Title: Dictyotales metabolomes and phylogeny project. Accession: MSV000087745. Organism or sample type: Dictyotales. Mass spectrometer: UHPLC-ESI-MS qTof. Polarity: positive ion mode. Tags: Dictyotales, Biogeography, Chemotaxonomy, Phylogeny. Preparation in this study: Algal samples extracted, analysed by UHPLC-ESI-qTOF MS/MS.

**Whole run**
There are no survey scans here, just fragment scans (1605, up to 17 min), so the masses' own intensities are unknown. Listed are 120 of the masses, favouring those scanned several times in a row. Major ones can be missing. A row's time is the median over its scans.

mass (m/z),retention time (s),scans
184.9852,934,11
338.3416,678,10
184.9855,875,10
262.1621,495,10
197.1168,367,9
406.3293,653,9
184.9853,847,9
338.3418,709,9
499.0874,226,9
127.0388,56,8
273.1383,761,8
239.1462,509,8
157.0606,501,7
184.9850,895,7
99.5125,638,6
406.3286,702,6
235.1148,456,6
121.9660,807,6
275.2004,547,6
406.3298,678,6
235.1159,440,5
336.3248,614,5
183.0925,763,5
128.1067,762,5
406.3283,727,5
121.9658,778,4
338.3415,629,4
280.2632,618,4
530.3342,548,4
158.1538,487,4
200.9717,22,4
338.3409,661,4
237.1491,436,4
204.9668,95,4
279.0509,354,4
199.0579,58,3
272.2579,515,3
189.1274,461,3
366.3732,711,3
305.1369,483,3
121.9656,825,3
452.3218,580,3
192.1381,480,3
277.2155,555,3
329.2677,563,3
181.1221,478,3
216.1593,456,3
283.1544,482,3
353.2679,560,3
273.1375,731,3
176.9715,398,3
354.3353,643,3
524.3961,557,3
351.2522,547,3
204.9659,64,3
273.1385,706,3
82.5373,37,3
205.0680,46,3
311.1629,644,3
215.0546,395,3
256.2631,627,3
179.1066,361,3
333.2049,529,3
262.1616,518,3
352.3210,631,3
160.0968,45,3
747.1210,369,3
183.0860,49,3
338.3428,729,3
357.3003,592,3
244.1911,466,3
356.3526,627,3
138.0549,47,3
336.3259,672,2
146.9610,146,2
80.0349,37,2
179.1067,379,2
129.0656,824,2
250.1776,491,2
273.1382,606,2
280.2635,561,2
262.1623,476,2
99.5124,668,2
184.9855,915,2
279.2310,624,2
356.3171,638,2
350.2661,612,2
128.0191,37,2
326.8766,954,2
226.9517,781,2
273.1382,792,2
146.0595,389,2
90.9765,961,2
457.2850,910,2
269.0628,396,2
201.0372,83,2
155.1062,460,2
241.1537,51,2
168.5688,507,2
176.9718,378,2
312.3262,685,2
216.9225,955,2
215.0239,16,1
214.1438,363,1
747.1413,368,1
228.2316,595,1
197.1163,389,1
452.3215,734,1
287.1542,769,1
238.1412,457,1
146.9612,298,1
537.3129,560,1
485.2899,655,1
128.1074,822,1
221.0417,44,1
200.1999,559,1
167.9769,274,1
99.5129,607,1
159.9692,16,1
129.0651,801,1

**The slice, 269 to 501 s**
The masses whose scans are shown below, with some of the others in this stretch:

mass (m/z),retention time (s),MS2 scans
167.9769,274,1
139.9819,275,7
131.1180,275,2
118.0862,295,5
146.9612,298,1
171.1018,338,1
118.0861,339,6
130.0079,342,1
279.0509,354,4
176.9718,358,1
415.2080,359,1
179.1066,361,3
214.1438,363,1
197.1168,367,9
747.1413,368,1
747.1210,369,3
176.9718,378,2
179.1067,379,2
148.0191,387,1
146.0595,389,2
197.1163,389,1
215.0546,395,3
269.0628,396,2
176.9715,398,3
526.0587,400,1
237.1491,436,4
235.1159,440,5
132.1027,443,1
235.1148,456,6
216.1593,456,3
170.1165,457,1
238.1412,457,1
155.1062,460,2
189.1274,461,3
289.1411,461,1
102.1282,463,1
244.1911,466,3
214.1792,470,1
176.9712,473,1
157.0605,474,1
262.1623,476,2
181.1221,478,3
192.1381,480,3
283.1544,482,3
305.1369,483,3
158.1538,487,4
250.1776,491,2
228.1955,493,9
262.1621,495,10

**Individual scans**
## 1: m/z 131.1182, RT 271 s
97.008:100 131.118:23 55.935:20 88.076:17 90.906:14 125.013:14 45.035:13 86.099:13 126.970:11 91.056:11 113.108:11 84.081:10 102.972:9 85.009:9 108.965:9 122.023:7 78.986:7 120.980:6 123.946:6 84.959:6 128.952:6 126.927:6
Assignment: The ion is C6H15N2O+. A better scan would help confirm this. Much of the strong signal is not assigned to this ion.

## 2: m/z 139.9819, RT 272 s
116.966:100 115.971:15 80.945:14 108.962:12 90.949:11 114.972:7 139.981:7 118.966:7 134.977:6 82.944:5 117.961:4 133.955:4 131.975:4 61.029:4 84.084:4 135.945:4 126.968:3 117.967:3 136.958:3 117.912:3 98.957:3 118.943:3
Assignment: Reads as inorganic or metal-containing ion. Estimated probability 0.80.

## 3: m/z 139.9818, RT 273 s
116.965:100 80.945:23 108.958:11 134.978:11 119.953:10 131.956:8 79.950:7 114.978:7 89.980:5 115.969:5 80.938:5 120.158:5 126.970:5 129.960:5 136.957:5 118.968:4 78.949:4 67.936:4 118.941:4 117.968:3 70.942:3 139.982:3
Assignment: Reads as inorganic or metal-containing ion. Estimated probability 0.65.

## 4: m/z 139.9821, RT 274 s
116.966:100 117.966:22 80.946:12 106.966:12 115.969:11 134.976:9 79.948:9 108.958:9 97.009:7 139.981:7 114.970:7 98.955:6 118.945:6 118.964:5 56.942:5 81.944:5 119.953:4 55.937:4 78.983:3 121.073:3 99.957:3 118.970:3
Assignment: Reads as inorganic or metal-containing ion. Estimated probability 0.65.

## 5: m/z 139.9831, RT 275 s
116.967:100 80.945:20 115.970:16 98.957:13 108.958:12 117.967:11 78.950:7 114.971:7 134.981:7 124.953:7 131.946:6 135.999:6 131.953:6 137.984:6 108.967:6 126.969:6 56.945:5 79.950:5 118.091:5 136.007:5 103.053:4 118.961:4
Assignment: Reads as inorganic or metal-containing ion. Estimated probability 0.80.

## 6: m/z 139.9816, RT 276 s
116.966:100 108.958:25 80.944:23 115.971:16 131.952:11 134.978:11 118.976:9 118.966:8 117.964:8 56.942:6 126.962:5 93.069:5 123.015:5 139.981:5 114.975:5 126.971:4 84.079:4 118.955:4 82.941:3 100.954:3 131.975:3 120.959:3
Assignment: Reads as inorganic or metal-containing ion. Estimated probability 0.65.

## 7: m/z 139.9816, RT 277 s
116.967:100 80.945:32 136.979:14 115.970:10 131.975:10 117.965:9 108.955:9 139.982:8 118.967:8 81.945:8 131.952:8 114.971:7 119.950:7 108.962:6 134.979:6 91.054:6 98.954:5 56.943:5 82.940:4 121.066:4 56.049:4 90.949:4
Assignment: Reads as inorganic or metal-containing ion. Estimated probability 0.65.

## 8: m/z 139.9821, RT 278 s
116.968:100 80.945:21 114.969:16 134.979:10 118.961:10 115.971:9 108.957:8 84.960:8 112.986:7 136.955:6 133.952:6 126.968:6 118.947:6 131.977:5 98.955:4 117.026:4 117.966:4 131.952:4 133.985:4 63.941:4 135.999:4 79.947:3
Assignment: Reads as inorganic or metal-containing ion. Estimated probability 0.65.

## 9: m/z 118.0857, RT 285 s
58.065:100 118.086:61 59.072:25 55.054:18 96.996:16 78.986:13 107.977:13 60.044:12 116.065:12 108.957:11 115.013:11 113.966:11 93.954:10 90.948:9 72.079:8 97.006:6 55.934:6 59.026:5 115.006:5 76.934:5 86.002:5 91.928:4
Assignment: The ion is C5H12NO2+. Estimated probability 0.99.
Annotated peaks:
118.086 = C5H12NO2+ (precursor)
60.044 = C2H6NO+
58.065 = C3H8N+
55.054 = C4H7+

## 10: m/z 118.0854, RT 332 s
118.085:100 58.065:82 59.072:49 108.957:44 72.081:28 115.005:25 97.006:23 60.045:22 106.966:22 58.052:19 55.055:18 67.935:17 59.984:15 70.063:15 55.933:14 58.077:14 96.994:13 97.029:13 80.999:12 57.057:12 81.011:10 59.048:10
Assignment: Best ion formula, uncertain: C5H12NO2+.

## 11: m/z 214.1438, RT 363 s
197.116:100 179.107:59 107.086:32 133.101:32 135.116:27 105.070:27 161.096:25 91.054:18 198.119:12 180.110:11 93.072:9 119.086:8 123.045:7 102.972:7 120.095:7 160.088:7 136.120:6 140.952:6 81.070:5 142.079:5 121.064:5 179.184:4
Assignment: Likely formula C11H16O3 ([M+NH4]+, ion C11H20NO3+). Estimated probability 0.96.
Possible structures for C11H16O3 [M+NH4]+ (probability):
0.47 Loliolide, CC1(C)CC(O)CC2(C)OC(=O)C=C12
0.12 8-hydroxy-5,5-dimethyl-4-oxatricyclo[5.2.1.02,6]decan-3-one, CC1(C)OC(=O)C2C3CC(O)C(C3)C21
0.41 other
Annotated peaks:
197.116 = C11H17O3+
179.107 = C11H15O2+
161.096 = C11H13O+
133.101 = C10H13+
121.064 = C8H9O+
119.086 = C9H11+
107.086 = C8H11+
105.070 = C8H9+
91.054 = C7H7+
81.070 = C6H9+

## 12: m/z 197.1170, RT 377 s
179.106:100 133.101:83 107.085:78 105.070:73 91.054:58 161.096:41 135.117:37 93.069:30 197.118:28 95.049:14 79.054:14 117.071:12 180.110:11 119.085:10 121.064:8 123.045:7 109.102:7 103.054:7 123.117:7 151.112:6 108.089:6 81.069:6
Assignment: This mass peaks at the same time as that of scan 11, and the two masses fit one molecule, C11H16O3, as [M+NH4]+ there and [M+H]+ here. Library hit: Loliolide; C11H16O3; [M+H]+; C1C(O)CC(C)(C)C2=CC(=O)OC12C.
Annotated peaks:
197.118 = C11H17O3+ (precursor)
179.106 = C11H15O2+
161.096 = C11H13O+
151.112 = C10H15O+
135.117 = C10H15+
133.101 = C10H13+
123.117 = C9H15+
123.045 = C7H7O2+
121.064 = C8H9O+
119.085 = C9H11+
109.102 = C8H13+
107.085 = C8H11+
105.070 = C8H9+
103.054 = C8H7+
95.049 = C6H7O+
93.069 = C7H9+
91.054 = C7H7+
79.054 = C6H7+

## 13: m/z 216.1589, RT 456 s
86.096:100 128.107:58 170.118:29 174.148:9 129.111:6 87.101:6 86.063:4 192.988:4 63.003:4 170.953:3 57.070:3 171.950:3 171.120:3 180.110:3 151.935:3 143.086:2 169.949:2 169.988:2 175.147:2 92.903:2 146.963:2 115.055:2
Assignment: [M+H]+ of C11H21NO3: Ethyl 3-(N-butylacetamido)propionate, CCCCN(CCC(=O)OCC)C(C)=O. Estimated probability 0.91.
Possible structures for C11H21NO3 [M+H]+ (probability):
0.91 Ethyl 3-(N-butylacetamido)propionate, CCCCN(CCC(=O)OCC)C(C)=O
0.09 other
Annotated peaks:
174.148 = C9H20NO2+
170.118 = C9H16NO2+
128.107 = C7H14NO+
86.096 = C5H12N+

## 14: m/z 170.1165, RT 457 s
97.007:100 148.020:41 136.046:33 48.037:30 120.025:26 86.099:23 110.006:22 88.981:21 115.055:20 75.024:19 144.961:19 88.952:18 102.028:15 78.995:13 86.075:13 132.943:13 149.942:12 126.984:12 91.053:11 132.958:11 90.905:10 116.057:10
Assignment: The ion is C9H16NO2+. May be an in-source fragment. Much of the strong signal is not assigned to this ion.

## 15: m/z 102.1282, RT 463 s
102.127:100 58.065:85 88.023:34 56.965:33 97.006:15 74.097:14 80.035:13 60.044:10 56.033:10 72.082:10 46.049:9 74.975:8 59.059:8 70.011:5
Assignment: Tentatively Triethylamine, CCN(CC)CC (C6H15N, [M+H]+).

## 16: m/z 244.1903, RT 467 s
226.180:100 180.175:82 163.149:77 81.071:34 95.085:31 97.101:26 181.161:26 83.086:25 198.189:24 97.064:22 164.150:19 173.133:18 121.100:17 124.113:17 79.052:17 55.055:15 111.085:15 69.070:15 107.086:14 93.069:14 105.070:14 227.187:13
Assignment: Likely formula C13H25NO3 ([M+H]+, ion C13H26NO3+). Estimated probability 0.94. Class: Fatty Acyls.
Possible structures for C13H25NO3 [M+H]+ (probability):
0.21 13-amino-13-oxotridecanoic acid, NC(=O)CCCCCCCCCCCC(=O)O (in silico)
0.79 other
Annotated peaks:
226.180 = C13H24NO2+
180.175 = C12H22N+
173.133 = C13H17+
163.149 = C12H19+
124.113 = C8H14N+
121.100 = C9H13+
107.086 = C8H11+
105.070 = C8H9+
97.101 = C7H13+
97.064 = C6H9O+
95.085 = C7H11+
93.069 = C7H9+
83.086 = C6H11+
81.071 = C6H9+
69.070 = C5H9+
55.055 = C4H7+

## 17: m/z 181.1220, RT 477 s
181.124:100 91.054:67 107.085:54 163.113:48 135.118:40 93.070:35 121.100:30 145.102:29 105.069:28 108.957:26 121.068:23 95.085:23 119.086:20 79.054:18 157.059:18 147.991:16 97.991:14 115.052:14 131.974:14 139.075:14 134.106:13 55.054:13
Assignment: Losses from the precursor: 2 H2O to 145.102, C3H6 to 139.075, CH2O2 to 135.118, C2H4O2 to 121.100. Fragments with one fitting formula: 121.100 C9H13+, 119.086 C9H11+, 107.085 C8H11+, 105.069 C8H9+, 95.085 C7H11+, 93.070 C7H9+, 91.054 C7H7+, 79.054 C6H7+, 55.054 C4H7+. Possible markers: 91.054 (benzyl or tropylium).

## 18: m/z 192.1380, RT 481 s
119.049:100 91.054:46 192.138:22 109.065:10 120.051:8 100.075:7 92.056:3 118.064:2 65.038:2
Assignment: The ion is C12H18NO+. Estimated probability 1.00.
Annotated peaks:
192.138 = C12H18NO+ (precursor)
119.049 = C8H7O+
109.065 = C7H9O+
100.075 = C5H10NO+
91.054 = C7H7+

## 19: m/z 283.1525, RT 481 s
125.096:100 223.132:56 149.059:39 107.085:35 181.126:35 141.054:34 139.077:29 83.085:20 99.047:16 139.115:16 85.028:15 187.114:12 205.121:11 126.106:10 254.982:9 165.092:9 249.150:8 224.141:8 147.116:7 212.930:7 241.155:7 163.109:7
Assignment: Best ion formula, uncertain: C15H23O5+. A better scan would help confirm this. Estimated probability 0.81.
Annotated peaks:
223.132 = C13H19O3+
149.059 = C9H9O2+
147.116 = C11H15+
141.054 = C7H9O3+
125.096 = C8H13O+
107.085 = C8H11+
85.028 = C4H5O2+
83.085 = C6H11+

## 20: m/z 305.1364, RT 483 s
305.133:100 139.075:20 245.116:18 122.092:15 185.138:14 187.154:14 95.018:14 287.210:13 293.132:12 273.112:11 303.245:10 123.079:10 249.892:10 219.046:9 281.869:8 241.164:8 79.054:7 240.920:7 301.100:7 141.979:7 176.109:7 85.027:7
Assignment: The ion is C15H22NaO5+. A better scan would help confirm this.

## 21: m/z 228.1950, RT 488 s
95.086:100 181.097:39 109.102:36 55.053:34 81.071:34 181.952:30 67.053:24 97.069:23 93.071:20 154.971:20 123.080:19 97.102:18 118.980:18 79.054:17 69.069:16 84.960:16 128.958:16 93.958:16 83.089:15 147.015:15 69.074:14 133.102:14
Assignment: Likely formula C13H25NO2 ([M+H]+, ion C13H26NO2+). Much of the strong signal is not assigned to this ion.

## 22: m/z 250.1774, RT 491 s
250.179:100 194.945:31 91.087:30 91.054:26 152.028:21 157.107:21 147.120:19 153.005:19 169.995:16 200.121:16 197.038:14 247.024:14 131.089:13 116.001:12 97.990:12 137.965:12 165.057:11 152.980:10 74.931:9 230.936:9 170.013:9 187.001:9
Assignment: The ion is C13H25NNaO2+. This ion alone may not settle the call. Much of the strong signal is not assigned to this ion.

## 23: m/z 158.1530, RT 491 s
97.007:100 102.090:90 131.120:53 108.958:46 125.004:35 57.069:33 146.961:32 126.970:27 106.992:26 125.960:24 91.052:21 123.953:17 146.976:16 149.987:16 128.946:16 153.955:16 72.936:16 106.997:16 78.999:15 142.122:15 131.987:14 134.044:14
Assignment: Best ion formula, uncertain: C9H20NO+. A better scan would help confirm this. Much of the strong signal is not assigned to this ion.

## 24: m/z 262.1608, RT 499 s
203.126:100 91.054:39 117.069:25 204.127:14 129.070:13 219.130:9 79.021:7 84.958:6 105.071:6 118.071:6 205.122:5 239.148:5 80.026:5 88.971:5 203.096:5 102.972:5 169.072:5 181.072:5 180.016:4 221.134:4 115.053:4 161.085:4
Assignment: Fragments with one fitting formula: 129.070 C10H9+, 91.054 C7H7+. Possible markers: 91.054 (benzyl or tropylium).

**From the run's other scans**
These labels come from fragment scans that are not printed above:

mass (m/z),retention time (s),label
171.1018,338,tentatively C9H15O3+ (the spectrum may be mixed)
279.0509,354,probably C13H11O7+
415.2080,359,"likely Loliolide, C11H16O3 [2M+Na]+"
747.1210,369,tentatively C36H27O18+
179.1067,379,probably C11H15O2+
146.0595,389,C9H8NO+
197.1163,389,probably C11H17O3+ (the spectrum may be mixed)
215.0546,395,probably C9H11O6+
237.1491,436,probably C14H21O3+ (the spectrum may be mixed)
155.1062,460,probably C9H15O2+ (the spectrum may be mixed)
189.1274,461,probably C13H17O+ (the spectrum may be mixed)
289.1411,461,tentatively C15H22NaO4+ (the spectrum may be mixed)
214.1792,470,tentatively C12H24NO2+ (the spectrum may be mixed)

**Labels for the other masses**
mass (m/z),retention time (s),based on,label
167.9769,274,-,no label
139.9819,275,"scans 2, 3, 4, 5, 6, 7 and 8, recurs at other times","probably an inorganic or metal-containing ion (perhaps background, or a peak's tail)"
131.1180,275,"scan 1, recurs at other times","probably C6H15N2O+ (the spectrum may be mixed) (perhaps background, or a peak's tail)"
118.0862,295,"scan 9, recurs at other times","C5H12NO2+ (perhaps background, or a peak's tail)"
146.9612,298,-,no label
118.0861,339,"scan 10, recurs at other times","tentatively C5H12NO2+ (perhaps background, or a peak's tail)"
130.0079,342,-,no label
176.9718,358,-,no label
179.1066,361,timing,probably [M+H-H2O]+ of the molecule that gives 415.2080 (likely Loliolide)
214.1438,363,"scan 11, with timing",probably [M+NH4]+ of the molecule that gives 197.1168 (putatively Loliolide)
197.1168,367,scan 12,"putatively Loliolide, C11H16O3 [M+H]+"
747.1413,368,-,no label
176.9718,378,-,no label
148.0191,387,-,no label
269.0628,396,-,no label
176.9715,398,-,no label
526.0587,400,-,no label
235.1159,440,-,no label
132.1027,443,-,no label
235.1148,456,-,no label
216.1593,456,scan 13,"Ethyl 3-(N-butylacetamido)propionate, C11H21NO3 [M+H]+"
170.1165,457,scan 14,probably C9H16NO2+ (the spectrum may be mixed)
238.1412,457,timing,probably [M+Na]+ of the molecule that gives 216.1593 (Ethyl 3-(N-butylacetamido)propionate)
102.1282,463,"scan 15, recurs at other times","tentatively Triethylamine, C6H15N [M+H]+, usually a lab contaminant (perhaps background, or a peak's tail)"
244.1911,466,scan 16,probably C13H25NO3 [M+H]+
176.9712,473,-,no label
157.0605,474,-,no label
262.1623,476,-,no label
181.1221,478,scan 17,no label
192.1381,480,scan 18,C12H18NO+
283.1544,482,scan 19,tentatively C15H23O5+
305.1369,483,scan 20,probably C15H22NaO5+
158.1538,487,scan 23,tentatively C9H20NO+ (the spectrum may be mixed)
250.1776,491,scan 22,probably C13H25NNaO2+ (the spectrum may be mixed)
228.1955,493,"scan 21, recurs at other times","probably C13H25NO2 [M+H]+ (the spectrum may be mixed) (perhaps background, or a peak's tail)"
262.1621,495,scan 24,no label

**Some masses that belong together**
- At 359 s, 2 masses probably come from one molecule, likely Loliolide (C11H16O3): 415.2080 [2M+Na]+ and 179.1066 [M+H-H2O]+.
- At 367 s, 2 masses probably come from one molecule, putatively Loliolide (C11H16O3): 197.1168 [M+H]+ and 214.1438 [M+NH4]+.
- At 456 s, 2 masses probably come from one molecule, Ethyl 3-(N-butylacetamido)propionate (C11H21NO3): 216.1593 [M+H]+ and 238.1412 [M+Na]+.